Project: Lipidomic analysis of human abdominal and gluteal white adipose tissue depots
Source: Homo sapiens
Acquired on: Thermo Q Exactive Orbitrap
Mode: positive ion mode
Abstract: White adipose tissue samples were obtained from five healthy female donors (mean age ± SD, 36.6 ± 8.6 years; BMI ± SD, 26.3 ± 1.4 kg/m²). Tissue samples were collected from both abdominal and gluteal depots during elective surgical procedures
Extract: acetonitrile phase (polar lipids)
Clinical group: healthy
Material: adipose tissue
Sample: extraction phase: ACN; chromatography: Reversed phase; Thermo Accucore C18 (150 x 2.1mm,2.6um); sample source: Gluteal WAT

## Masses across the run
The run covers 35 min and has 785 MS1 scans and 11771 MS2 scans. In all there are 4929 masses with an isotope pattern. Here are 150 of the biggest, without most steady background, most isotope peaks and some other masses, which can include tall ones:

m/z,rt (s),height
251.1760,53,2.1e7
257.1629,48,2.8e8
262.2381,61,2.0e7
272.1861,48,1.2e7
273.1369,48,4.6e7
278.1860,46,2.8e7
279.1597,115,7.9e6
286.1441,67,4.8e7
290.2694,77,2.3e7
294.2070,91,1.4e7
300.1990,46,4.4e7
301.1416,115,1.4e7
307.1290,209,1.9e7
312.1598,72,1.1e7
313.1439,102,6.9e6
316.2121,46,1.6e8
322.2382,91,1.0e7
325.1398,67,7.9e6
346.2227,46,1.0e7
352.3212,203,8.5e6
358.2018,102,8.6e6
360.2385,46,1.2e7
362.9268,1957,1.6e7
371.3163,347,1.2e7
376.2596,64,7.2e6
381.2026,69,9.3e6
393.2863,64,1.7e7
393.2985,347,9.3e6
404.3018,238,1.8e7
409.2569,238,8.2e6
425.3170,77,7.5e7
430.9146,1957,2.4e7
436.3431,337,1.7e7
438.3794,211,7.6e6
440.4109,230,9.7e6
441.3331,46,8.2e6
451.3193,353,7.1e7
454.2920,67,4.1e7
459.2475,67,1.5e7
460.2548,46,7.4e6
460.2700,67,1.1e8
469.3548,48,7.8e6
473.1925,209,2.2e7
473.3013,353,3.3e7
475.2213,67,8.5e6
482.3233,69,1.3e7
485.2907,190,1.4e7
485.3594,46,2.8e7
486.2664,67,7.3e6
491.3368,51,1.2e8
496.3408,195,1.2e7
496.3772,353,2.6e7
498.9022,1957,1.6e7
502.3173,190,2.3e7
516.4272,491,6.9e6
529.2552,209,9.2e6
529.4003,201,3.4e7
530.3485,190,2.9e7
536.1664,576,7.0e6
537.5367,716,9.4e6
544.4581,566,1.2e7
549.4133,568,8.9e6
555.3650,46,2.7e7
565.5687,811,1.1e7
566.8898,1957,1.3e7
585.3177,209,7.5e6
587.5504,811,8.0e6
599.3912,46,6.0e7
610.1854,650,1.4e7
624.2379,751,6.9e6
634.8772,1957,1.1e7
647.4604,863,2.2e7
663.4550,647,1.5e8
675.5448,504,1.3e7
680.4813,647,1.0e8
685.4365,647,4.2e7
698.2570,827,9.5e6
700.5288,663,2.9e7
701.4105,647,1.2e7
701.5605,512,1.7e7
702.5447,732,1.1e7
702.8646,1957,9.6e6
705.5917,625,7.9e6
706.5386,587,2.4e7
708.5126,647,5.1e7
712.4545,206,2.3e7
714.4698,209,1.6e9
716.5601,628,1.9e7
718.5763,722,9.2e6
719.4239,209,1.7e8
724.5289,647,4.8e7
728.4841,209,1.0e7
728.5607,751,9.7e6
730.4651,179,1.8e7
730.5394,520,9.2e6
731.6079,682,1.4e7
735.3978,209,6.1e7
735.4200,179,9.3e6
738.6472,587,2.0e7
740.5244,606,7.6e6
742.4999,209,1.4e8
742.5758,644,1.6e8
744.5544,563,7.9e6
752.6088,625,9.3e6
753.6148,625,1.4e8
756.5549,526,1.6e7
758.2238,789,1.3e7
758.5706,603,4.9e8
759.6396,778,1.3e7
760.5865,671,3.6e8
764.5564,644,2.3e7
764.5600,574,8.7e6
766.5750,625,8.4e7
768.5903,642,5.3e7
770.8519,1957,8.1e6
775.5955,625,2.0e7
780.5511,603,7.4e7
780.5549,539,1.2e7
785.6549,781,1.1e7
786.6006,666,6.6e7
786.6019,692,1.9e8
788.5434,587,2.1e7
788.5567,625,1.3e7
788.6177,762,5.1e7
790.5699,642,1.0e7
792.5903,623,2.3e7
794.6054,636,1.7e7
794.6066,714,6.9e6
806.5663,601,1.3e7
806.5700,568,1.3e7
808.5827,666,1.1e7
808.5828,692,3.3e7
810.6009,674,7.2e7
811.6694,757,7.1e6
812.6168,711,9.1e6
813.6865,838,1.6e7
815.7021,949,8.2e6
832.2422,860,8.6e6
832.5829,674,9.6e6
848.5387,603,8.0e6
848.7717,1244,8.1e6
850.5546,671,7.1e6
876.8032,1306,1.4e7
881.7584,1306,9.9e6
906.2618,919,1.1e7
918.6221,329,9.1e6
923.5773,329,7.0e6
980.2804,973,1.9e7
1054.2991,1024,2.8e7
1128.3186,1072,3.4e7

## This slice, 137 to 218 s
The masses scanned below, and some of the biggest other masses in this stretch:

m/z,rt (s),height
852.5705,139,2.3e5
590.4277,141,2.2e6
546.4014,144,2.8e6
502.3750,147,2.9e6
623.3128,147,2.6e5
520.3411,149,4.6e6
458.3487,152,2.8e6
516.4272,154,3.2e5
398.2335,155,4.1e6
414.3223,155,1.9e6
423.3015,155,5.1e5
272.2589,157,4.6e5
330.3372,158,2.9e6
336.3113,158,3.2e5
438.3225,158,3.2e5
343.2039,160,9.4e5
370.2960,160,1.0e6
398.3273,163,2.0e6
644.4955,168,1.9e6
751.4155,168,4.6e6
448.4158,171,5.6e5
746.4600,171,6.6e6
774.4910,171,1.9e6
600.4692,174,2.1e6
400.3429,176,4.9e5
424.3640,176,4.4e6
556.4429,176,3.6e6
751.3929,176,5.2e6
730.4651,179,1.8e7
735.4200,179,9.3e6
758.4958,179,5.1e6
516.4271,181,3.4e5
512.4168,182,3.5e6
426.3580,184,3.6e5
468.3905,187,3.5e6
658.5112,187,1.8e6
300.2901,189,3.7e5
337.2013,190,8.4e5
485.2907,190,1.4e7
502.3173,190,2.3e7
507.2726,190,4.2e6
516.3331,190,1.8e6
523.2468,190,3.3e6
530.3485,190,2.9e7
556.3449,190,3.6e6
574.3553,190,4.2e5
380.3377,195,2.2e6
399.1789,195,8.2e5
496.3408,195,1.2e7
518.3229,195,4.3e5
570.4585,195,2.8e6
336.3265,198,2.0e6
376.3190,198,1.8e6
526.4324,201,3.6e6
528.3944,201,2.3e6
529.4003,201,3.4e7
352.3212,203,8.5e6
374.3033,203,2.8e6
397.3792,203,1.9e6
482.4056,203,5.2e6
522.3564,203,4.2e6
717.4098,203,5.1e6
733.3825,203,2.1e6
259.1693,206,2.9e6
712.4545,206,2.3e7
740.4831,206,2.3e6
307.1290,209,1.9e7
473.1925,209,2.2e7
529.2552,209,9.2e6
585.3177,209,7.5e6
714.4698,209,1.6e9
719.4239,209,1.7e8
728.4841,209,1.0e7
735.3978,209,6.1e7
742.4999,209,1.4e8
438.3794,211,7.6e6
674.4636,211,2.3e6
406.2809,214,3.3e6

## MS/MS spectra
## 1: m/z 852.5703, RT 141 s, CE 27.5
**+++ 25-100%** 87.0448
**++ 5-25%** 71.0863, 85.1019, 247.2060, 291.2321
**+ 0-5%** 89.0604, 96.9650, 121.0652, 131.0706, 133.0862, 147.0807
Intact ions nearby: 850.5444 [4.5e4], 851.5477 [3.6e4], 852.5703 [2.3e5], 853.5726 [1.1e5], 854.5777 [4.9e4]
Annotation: Peaks explained: 291.2321 C19H31O2+, 247.2060 C17H27O+, 147.0807 C10H11O+, 87.0448 C4H7O2+, 85.1019 C6H13+, 71.0863 C5H11+. C43H82NO15+; most likely C43H78O15 as [M+NH4]+. No structure assigned. Confidence 0.96.
Chance of each structure for C43H78O15 [M+NH4]+:
- CCCCCCCCCc1ccc(OCCOCCOCCOCCOCCOCCOCCOCCOCCOCCOCCOCCOCCOC(C)=O)cc1 (in silico) 19%
- CCCCCCCCCc1ccc(OCCOCCOCCOCCOCCOCCOCCOCCOCCOCCOCCOCCOCCC(=O)OC)cc1 3%
- not listed 78%

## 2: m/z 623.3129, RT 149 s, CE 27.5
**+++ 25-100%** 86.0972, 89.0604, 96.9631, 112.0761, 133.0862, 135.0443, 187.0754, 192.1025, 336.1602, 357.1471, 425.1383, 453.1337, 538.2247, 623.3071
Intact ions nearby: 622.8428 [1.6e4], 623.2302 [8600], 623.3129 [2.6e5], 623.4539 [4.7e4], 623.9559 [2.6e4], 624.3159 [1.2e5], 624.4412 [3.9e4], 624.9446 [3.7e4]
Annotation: Small ions: 133.0862 C6H13O3+, 112.0761 C6H10NO+, 89.0604 C4H9O2+, 86.0972 C5H12N+. Commonly read as 133.0862 (polyethylene glycol unit), 89.0604 (polyethylene glycol unit), 86.0972 (leucine or isoleucine immonium), though other structures fit. No formula scored well. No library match.

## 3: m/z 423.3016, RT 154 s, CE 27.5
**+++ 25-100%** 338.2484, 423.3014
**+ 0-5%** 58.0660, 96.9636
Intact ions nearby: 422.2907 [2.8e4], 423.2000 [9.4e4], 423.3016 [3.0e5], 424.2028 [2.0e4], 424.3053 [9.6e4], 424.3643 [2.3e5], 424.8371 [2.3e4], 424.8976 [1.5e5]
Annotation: Fragments: 338.2484 C23H32NO+, 58.0660 C3H8N+. Level 4: C27H38N2O2 | [M+H]+.

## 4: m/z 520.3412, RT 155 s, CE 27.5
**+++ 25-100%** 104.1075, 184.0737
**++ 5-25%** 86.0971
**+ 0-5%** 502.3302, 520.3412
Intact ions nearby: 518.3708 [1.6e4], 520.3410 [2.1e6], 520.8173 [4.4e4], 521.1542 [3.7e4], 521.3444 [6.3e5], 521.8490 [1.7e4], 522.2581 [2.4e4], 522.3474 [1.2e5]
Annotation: Assigned ions: 502.3302 C26H49NO6P+, 184.0737 C5H15NO4P+, 104.1075 C5H14NO+, 86.0971 C5H12N+. Level 3: LPC 18:2 | C26H50NO7P | [M+H]+.

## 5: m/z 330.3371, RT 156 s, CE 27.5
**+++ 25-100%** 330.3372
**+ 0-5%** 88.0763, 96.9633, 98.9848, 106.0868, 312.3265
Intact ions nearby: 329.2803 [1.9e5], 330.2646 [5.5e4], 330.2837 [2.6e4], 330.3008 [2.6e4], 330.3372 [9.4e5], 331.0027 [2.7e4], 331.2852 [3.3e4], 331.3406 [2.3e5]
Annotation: Assigned ions: 312.3265 C20H42NO+, 106.0868 C4H12NO2+, 88.0763 C4H10NO+. The ion is C20H44NO2+. Confidence 1.00.

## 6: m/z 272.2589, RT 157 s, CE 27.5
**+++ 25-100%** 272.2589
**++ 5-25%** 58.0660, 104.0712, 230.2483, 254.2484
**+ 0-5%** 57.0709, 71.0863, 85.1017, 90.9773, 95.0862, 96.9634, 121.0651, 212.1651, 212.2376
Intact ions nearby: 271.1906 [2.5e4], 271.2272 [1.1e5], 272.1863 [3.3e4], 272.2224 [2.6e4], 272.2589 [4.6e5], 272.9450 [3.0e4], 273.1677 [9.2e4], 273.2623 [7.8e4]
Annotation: Fragments: 230.2483 C14H32NO+, 104.0712 C4H10NO2+. The ion is C16H34NO2+. Confidence 0.99.
Chance of each structure for C16H33NO2 [M+H]+:
- N-dodecyl-N-(2-hydroxyethyl)acetamide, CCCCCCCCCCCCN(CCO)C(C)=O 7%
- 2-(Dodecyldimethylammonio)acetate, CCCCCCCCCCCC[N+](C)(C)CC(=O)[O-] 6%
- not listed 87%

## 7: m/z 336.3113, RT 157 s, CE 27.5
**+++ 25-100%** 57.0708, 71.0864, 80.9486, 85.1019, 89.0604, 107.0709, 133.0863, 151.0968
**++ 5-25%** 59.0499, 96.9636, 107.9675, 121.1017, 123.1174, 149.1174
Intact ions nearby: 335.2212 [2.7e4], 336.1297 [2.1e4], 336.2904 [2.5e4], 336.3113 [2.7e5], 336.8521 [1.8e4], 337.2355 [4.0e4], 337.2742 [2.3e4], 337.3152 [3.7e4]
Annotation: Assigned ions: 151.0968 C6H15O4+, 149.1174 C7H17O3+, 107.0709 C4H11O3+, 85.1019 C6H13+, 71.0864 C5H11+, 57.0708 C4H9+. [M+NH4]+ of C18H38O4: Triethylene Glycol Monododecyl Ether, CCCCCCCCCCCCOCCOCCOCCO, or an isomer much like it. Confidence 0.92. Likely class: Organooxygen compounds.
Chance of each structure for C18H38O4 [M+NH4]+:
- Triethylene Glycol Monododecyl Ether, CCCCCCCCCCCCOCCOCCOCCO 43%
- not listed 57%

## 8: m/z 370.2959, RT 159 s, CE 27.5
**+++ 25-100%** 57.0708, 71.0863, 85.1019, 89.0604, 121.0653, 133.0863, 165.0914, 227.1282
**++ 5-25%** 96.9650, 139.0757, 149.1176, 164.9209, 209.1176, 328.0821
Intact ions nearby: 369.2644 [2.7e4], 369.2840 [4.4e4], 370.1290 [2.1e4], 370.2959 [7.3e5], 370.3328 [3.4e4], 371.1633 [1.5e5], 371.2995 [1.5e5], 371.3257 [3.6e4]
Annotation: Assigned ions: 227.1282 C12H19O4+, 165.0914 C10H13O2+, 121.0653 C8H9O+, 71.0863 C5H11+. C21H40NO4+; most likely C21H36O4 as [M+NH4]+. No structure assigned. Confidence 0.98.

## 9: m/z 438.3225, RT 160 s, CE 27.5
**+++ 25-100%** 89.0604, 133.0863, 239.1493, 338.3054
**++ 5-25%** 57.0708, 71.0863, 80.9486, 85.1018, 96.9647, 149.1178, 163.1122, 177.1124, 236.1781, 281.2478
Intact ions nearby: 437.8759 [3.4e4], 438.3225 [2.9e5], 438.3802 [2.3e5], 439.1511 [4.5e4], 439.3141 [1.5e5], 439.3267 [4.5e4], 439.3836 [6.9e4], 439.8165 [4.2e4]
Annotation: The ion is C25H44NO5+. Another ion of the same compound would help confirm this. Confidence 0.97.

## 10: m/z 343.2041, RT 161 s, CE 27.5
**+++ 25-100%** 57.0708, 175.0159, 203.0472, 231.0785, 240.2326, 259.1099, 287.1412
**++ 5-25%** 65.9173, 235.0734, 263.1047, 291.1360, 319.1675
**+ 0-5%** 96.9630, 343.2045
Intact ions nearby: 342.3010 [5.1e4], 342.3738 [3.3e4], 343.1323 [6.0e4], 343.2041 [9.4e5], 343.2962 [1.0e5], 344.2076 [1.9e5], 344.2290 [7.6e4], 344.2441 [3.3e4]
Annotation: Fragments: 287.1412 C14H24O4P+, 259.1099 C12H20O4P+, 175.0159 C6H8O4P+. C18H32O4P+; most likely C18H31O4P as [M+H]+. No structure assigned. Confidence 0.97.
Chance of each structure for C18H31O4P [M+H]+:
- (2,4-ditert-butylphenyl) diethyl phosphate, CCOP(=O)(OCC)Oc1ccc(C(C)(C)C)cc1C(C)(C)C 33%
- 2,6-ditert-butyl-4-diethoxyphosphorylphenol, CCOP(=O)(OCC)c1cc(C(C)(C)C)c(O)c(C(C)(C)C)c1 13%
- not listed 54%

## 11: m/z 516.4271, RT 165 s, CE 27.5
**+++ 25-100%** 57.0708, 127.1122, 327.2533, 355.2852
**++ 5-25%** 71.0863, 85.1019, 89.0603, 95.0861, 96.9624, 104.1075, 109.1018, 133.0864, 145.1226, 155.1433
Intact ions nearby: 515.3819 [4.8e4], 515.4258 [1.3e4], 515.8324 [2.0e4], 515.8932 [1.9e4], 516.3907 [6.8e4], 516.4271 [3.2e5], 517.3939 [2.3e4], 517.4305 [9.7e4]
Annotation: Assigned ions: 355.2852 C21H39O4+, 327.2533 C19H35O4+, 155.1433 C10H19O+, 145.1226 C8H17O2+, 127.1122 C8H15O+, 57.0708 C4H9+. The ion is C29H58NO6+. Confidence 1.00. Likely class: Glycerolipids.

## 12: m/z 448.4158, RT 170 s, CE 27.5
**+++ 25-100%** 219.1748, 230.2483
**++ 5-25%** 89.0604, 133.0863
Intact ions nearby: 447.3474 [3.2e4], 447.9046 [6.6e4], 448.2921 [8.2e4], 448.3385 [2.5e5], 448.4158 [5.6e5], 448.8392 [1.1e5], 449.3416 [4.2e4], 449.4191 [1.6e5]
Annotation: Fragments: 230.2483 C14H32NO+, 219.1748 C15H23O+. The ion is C29H54NO2+. Confidence 0.99. Likely class: Benzene and substituted derivatives.

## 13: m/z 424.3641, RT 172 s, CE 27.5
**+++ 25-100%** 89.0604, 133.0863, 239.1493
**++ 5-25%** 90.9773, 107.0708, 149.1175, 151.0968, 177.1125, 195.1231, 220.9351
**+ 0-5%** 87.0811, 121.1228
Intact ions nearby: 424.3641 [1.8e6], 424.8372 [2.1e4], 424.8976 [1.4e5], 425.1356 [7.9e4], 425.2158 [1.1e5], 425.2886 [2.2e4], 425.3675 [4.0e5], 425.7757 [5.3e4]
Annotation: Fragments: 239.1493 C10H23O6+, 149.1175 C7H17O3+. [M+NH4]+ of C22H46O6: Laureth-5, CCCCCCCCCCCCOCCOCCOCCOCCOCCO, or an isomer much like it. Confidence 0.91. Likely class: Organooxygen compounds.
Chance of each structure for C22H46O6 [M+NH4]+:
- Laureth-5, CCCCCCCCCCCCOCCOCCOCCOCCOCCO 31%
- CCCCCCCCCCC(C)OCCOCCOCCOCCOCCO 11%
- not listed 58%

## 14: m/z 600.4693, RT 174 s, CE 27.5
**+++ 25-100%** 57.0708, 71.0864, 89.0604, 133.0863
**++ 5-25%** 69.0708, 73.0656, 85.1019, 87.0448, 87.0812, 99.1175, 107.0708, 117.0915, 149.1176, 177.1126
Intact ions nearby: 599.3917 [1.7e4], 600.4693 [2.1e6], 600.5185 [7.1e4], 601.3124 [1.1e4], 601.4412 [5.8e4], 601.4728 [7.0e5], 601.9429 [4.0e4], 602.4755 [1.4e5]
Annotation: Fragment formulas: 133.0863 C6H13O3+, 89.0604 C4H9O2+, 71.0864 C5H11+. Putatively Polidocanol (C30H62O10, [M+NH4]+): CCCCCCCCCCCCOCCOCCOCCOCCOCCOCCOCCOCCOCCO Chain isomers are possible. Compound class: Organic oxygen compounds > Organooxygen compounds.

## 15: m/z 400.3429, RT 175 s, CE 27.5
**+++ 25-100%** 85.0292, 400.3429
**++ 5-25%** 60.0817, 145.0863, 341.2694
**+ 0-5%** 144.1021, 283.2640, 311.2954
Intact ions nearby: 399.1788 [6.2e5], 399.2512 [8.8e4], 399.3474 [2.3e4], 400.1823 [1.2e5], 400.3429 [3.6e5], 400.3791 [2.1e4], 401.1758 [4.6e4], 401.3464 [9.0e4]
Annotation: Fragments: 145.0863 C7H13O3+, 85.0292 C4H5O2+, 60.0817 C3H10N+. The ion is C23H46NO4+. Confidence 1.00. Likely class: Fatty Acyls.

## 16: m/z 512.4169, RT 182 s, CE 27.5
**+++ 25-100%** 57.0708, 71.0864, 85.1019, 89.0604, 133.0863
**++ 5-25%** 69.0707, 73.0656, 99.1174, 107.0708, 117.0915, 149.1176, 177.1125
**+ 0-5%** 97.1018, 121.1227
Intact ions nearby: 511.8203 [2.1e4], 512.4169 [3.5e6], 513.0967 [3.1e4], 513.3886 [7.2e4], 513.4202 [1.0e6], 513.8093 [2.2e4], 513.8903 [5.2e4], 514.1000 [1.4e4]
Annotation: Assigned ions: 149.1176 C7H17O3+, 133.0863 C6H13O3+, 89.0604 C4H9O2+, 85.1019 C6H13+, 71.0864 C5H11+, 57.0708 C4H9+. Tentatively Dodecylheptaglycol, CCCCCCCCCCCCOCCOCCOCCOCCOCCOCCOCCO or a related isomer (C26H54O8, [M+NH4]+). Confidence 0.52. Likely class: Organooxygen compounds.
Chance of each structure for C26H54O8 [M+NH4]+:
- Dodecylheptaglycol, CCCCCCCCCCCCOCCOCCOCCOCCOCCOCCOCCO 33%
- not listed 67%

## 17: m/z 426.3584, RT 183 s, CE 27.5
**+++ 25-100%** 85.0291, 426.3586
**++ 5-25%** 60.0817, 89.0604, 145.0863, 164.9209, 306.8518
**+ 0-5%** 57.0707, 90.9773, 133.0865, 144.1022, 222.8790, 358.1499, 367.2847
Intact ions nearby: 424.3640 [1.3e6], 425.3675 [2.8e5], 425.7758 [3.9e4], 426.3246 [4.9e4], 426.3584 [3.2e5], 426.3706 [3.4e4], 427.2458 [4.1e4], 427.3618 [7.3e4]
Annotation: acylcarnitine; CAR 18:1; C25H47NO4; [M+H]+.

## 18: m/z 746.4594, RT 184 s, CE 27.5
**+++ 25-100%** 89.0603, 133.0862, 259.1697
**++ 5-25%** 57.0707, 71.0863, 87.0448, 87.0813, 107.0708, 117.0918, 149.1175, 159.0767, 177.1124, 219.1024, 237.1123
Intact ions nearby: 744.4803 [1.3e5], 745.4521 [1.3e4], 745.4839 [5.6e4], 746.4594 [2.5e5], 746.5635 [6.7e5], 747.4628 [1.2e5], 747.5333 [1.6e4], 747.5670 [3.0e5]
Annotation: Small ions: 159.0767 C6H11N2O3+, 149.1175 C7H17O3+, 133.0862 C6H13O3+, 89.0603 C4H9O2+, 87.0448 C4H7O2+. Commonly read as 133.0862 (polyethylene glycol unit), 89.0603 (polyethylene glycol unit), though other structures fit. Ranked ion formulas (unconfirmed): C40H64N3O10+ 0.13. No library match. The spectrum may be mixed.

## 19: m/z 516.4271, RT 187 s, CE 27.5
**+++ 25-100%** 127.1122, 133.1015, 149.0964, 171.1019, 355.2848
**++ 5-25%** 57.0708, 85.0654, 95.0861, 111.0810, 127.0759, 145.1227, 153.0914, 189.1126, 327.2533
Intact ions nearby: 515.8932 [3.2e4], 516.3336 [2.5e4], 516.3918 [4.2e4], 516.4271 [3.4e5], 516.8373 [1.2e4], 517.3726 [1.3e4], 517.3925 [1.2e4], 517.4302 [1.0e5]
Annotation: Peaks explained: 355.2848 C21H39O4+, 149.0964 C10H13O+, 133.1015 C10H13+. The ion is C29H58NO6+. Confidence 0.99.

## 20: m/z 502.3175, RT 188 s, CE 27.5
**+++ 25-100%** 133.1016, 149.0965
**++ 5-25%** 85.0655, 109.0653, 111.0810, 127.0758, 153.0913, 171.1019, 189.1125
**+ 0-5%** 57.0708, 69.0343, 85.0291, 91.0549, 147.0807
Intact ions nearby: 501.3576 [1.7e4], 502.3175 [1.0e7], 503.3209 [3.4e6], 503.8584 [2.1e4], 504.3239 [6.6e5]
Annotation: Peaks explained: 171.1019 C9H15O3+, 153.0913 C9H13O2+, 149.0965 C10H13O+, 133.1016 C10H13+. Level 3: C29H40O6 | [M+NH4]+ | CCCc1ccc(C2OC(C(O)CO)C3OC(c4ccc(CCC)cc4)OC(CCC)C3O2)cc1 or isomer. Belongs to Benzenoids / Benzene and substituted derivatives.

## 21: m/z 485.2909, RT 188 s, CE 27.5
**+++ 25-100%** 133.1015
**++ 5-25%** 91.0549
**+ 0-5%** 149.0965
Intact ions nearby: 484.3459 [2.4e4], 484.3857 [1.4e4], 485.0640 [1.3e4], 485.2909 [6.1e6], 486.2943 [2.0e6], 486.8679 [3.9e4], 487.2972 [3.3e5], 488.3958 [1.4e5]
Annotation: Comes out with scan 20, and together they fit one molecule, C29H40O6, as [M+NH4]+ there and [M+H]+ here. Characteristic ions: 91.0549 benzyl/tropylium. C29H40O6, [M+H]+: O1C(c2ccc(CCC)cc2)OC2C(CCC)OC(c3ccc(CCC)cc3)OC2C1C(O)CO or an isomer (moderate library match). Class: Benzenoids / Benzene and substituted derivatives.

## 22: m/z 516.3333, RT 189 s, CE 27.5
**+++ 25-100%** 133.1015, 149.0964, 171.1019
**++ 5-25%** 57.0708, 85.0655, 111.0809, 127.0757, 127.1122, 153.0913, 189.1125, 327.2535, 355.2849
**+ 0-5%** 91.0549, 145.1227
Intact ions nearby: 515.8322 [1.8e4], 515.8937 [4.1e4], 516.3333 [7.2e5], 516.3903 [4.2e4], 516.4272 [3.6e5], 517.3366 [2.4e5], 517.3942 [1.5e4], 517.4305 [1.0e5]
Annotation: Ion formula probably C30H46NO6+. Confidence 0.76.

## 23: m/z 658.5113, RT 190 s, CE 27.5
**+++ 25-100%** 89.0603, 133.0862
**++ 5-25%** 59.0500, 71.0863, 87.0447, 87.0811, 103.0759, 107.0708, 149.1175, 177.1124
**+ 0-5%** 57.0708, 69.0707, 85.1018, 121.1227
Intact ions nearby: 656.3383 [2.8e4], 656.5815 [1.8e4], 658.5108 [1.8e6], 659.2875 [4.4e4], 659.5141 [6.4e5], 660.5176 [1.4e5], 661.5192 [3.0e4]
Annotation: Assigned ions: 177.1124 C8H17O4+, 149.1175 C7H17O3+, 133.0862 C6H13O3+, 107.0708 C4H11O3+, 89.0603 C4H9O2+, 87.0447 C4H7O2+. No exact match. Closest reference: Polidocanol, CCCCCCCCCCCCOCCOCCOCCOCCOCCOCCOCCOCCOCCO ([M+NH4]+ 600.4681), shifted by +58.0419 (+C3H6O). Ion C33H72NO11+, neutral C33H68O11. The formula is firmer than the structure.

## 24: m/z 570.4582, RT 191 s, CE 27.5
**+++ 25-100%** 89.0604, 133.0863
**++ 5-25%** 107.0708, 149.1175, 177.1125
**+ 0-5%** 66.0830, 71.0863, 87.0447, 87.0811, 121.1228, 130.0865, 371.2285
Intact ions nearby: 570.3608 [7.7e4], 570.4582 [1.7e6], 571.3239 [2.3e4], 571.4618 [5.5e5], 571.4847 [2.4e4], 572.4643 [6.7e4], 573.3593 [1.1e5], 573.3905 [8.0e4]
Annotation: Peaks explained: 177.1125 C8H17O4+, 149.1175 C7H17O3+, 133.0863 C6H13O3+, 107.0708 C4H11O3+, 89.0604 C4H9O2+, 87.0447 C4H7O2+. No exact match. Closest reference: Polidocanol, CCCCCCCCCCCCOCCOCCOCCOCCOCCOCCOCCOCCOCCO ([M+NH4]+ 600.4681), shifted by -30.0106 (-CH2O). Ion C29H64NO9+, neutral C29H60O9. The scaffold is a hypothesis.

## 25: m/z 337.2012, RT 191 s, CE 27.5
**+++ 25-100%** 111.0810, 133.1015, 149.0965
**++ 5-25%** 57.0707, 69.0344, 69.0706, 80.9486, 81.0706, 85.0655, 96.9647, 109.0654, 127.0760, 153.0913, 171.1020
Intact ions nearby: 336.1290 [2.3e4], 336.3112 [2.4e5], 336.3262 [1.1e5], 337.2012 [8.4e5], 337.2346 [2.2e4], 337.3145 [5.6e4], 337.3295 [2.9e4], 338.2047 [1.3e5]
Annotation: Assigned product ions: 149.0965 C10H13O+, 111.0810 C7H11O+. C19H29O5+; most likely C19H28O5 as [M+H]+. No structure assigned. Confidence 0.91.

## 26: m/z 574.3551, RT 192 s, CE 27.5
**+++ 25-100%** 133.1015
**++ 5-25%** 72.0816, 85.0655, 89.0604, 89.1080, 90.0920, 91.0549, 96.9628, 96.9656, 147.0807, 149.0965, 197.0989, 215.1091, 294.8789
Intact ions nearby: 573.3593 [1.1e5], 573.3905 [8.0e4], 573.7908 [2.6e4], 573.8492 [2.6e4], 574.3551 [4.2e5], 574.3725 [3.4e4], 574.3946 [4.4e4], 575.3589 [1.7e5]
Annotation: Small ions: 149.0965 C10H13O+, 133.1015 C10H13+, 90.0920 C4H12NO+, 89.1080 C4H13N2+, 85.0655 C5H9O+. No formula scored well. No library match.

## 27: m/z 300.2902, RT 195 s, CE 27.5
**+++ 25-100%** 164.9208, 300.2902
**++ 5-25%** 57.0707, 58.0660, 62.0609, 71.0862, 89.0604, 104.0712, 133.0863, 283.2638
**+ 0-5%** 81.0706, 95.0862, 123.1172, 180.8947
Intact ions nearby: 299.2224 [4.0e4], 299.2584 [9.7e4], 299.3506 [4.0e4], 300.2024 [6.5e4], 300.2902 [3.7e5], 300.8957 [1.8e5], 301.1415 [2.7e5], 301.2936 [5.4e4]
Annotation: Fragment formulas: 104.0712 C4H10NO2+, 62.0609 C2H8NO+. NAE 16:0, C18H37NO2, [M+H]+; N-acylethanolamine by its class-specific fragments. Branching and the place of the chain on the backbone are not determined.

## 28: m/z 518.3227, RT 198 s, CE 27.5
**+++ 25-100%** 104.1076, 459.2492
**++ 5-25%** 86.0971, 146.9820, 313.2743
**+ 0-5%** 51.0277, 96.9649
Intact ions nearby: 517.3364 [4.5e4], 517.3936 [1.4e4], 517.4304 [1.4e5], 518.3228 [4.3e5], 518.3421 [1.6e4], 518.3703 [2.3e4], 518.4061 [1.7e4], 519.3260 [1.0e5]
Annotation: Fragments: 459.2492 C21H41NaO7P+, 146.9820 C2H5NaO4P+, 104.1076 C5H14NO+, 86.0971 C5H12N+. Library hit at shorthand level: LPC 16:0 | C24H50NO7P | [M+Na]+. Belongs to lysophosphatidylcholine.

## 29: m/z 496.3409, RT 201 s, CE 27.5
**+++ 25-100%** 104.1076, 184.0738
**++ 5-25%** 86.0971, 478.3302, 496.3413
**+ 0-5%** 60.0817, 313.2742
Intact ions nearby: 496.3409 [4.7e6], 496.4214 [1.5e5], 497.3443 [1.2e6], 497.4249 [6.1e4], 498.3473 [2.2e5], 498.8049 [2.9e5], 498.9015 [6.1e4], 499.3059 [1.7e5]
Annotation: Elutes with scan 28, and the two masses fit one molecule, C24H50NO7P, as [M+Na]+ there and [M+H]+ here. Assigned product ions: 478.3302 C24H49NO6P+, 184.0738 C5H15NO4P+, 104.1076 C5H14NO+, 86.0971 C5H12N+. Lipid: LPC 16:0 (C24H50NO7P, [M+H]+).

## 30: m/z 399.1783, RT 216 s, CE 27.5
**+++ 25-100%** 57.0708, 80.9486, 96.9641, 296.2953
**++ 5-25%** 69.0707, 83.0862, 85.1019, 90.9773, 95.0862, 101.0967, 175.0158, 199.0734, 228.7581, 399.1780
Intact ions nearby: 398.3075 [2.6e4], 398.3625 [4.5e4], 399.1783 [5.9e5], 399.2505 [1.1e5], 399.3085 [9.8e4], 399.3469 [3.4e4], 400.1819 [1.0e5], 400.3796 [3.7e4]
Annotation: The ion is C18H32KO7+. Another ion of the same compound would help confirm this.

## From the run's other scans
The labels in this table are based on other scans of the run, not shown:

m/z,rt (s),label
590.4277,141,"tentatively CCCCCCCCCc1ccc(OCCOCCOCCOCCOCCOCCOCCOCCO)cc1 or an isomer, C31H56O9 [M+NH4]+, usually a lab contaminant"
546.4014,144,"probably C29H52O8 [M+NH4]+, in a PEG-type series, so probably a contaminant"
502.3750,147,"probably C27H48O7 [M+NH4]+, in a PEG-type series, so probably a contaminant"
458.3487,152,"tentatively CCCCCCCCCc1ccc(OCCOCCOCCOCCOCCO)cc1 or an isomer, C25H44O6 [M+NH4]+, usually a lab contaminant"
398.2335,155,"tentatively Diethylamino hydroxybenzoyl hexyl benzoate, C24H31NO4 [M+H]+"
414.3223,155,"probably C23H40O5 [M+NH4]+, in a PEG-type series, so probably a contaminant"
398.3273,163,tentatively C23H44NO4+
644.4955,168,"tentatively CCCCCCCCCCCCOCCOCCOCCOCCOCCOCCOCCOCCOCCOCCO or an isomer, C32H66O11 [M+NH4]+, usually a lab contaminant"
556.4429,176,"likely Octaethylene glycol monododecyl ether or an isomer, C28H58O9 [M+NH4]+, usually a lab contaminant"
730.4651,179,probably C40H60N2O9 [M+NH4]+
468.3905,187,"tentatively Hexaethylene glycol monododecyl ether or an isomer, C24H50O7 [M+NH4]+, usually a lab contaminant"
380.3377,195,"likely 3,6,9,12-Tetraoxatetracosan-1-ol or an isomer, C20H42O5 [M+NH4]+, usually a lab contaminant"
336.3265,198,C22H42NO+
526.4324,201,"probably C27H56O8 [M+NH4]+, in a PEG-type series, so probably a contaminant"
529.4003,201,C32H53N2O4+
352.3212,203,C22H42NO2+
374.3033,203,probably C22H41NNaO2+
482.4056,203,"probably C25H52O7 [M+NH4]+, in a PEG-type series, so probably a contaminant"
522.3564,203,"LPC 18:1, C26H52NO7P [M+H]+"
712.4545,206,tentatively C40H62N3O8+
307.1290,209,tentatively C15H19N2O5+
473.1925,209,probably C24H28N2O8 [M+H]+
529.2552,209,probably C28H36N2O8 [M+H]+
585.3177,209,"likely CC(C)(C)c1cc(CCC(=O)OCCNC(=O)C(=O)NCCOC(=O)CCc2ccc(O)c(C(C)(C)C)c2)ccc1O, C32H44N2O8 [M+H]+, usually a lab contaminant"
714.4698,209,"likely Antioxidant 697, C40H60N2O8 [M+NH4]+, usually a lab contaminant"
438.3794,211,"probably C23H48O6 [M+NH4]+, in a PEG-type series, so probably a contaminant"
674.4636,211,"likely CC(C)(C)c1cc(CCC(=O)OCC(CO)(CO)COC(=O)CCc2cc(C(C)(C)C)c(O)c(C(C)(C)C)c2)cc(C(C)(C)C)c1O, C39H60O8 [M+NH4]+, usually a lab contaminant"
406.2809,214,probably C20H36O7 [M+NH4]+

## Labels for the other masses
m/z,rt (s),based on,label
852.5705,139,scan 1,probably C43H78O15 [M+NH4]+
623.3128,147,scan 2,unassigned
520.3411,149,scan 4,"LPC 18:2, C26H50NO7P [M+H]+"
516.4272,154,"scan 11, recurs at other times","C29H58NO6+ (perhaps background, or a peak's tail)"
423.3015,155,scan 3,probably C27H38N2O2 [M+H]+
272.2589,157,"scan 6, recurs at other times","C16H34NO2+ (perhaps background, or a peak's tail)"
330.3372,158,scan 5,C20H44NO2+
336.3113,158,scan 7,"Triethylene Glycol Monododecyl Ether or an isomer, C18H38O4 [M+NH4]+, usually a lab contaminant"
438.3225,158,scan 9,probably C25H44NO5+
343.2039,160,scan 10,probably C18H31O4P [M+H]+
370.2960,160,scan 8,"probably C21H36O4 [M+NH4]+, in a PEG-type series, so probably a contaminant"
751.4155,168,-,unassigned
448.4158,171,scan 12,C29H54NO2+
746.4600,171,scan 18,unassigned
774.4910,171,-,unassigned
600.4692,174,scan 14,"putatively Polidocanol or an isomer, C30H62O10 [M+NH4]+, usually a lab contaminant"
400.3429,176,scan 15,C23H46NO4+
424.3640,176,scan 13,"Laureth-5 or an isomer, C22H46O6 [M+NH4]+, usually a lab contaminant"
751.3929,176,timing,probably [M+K]+ of the molecule that gives 730.4651 (C40H60N2O9)
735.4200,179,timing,probably [M+Na]+ of the molecule that gives 730.4651 (C40H60N2O9)
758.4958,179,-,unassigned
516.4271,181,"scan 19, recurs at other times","C29H58NO6+ (perhaps background, or a peak's tail)"
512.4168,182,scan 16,"tentatively Dodecylheptaglycol or an isomer, C26H54O8 [M+NH4]+, usually a lab contaminant"
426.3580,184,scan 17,"CAR 18:1, C25H47NO4 [M+H]+"
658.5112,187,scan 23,probably C33H68O11 [M+NH4]+
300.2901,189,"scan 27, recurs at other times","NAE 16:0, C18H37NO2 [M+H]+ (perhaps background, or a peak's tail)"
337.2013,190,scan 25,probably C19H28O5 [M+H]+
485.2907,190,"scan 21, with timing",probably [M+H]+ of the molecule that gives 502.3173 (C29H40O6)
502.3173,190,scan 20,"tentatively CCCc1ccc(C2OC(C(O)CO)C3OC(c4ccc(CCC)cc4)OC(CCC)C3O2)cc1 or an isomer, C29H40O6 [M+NH4]+"
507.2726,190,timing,probably [M+Na]+ of the molecule that gives 502.3173 (C29H40O6)
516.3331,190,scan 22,tentatively C30H46NO6+
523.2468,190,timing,probably [M+K]+ of the molecule that gives 502.3173 (C29H40O6)
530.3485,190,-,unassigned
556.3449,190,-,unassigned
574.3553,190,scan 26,unassigned
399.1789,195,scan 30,probably C18H32KO7+
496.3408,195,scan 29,"LPC 16:0, C24H50NO7P [M+H]+"
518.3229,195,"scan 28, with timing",probably [M+Na]+ of the molecule that gives 496.3408 (LPC 16:0)
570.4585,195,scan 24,"probably C29H60O9 [M+NH4]+, in a PEG-type series, so probably a contaminant"
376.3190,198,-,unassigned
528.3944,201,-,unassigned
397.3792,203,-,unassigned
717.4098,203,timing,probably [M+Na]+ of the molecule that gives 712.4545 (tentatively C40H58N2O8)
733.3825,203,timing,probably [M+K]+ of the molecule that gives 712.4545 (tentatively C40H58N2O8)
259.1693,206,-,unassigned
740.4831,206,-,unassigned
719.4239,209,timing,"probably [M+Na]+ of the molecule that gives 714.4698 (likely Antioxidant 697), usually a lab contaminant"
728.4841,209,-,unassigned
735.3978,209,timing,"probably [M+K]+ of the molecule that gives 714.4698 (likely Antioxidant 697), usually a lab contaminant"
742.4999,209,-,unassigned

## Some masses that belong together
- At 179 s, 3 masses probably come from one molecule, C40H60N2O9: 730.4651 [M+NH4]+, 735.4200 [M+Na]+ and 751.3929 [M+K]+.
- At 190 s, 4 masses probably come from one molecule, tentatively CCCc1ccc(C2OC(C(O)CO)C3OC(c4ccc(CCC)cc4)OC(CCC)C3O2)cc1 or an isomer (C29H40O6): 502.3173 [M+NH4]+, 485.2907 [M+H]+, 507.2726 [M+Na]+ and 523.2468 [M+K]+.
- At 195 s, 2 masses probably come from one molecule, LPC 16:0 (C24H50NO7P): 496.3408 [M+H]+ and 518.3229 [M+Na]+.
- At 206 s, 3 masses probably come from one molecule, C40H58N2O8: 712.4545 [M+NH4]+, 717.4098 [M+Na]+ and 733.3825 [M+K]+.
- At 209 s, 3 masses probably come from one molecule, likely Antioxidant 697 (C40H60N2O8), usually a lab contaminant: 714.4698 [M+NH4]+, 719.4239 [M+Na]+ and 735.3978 [M+K]+.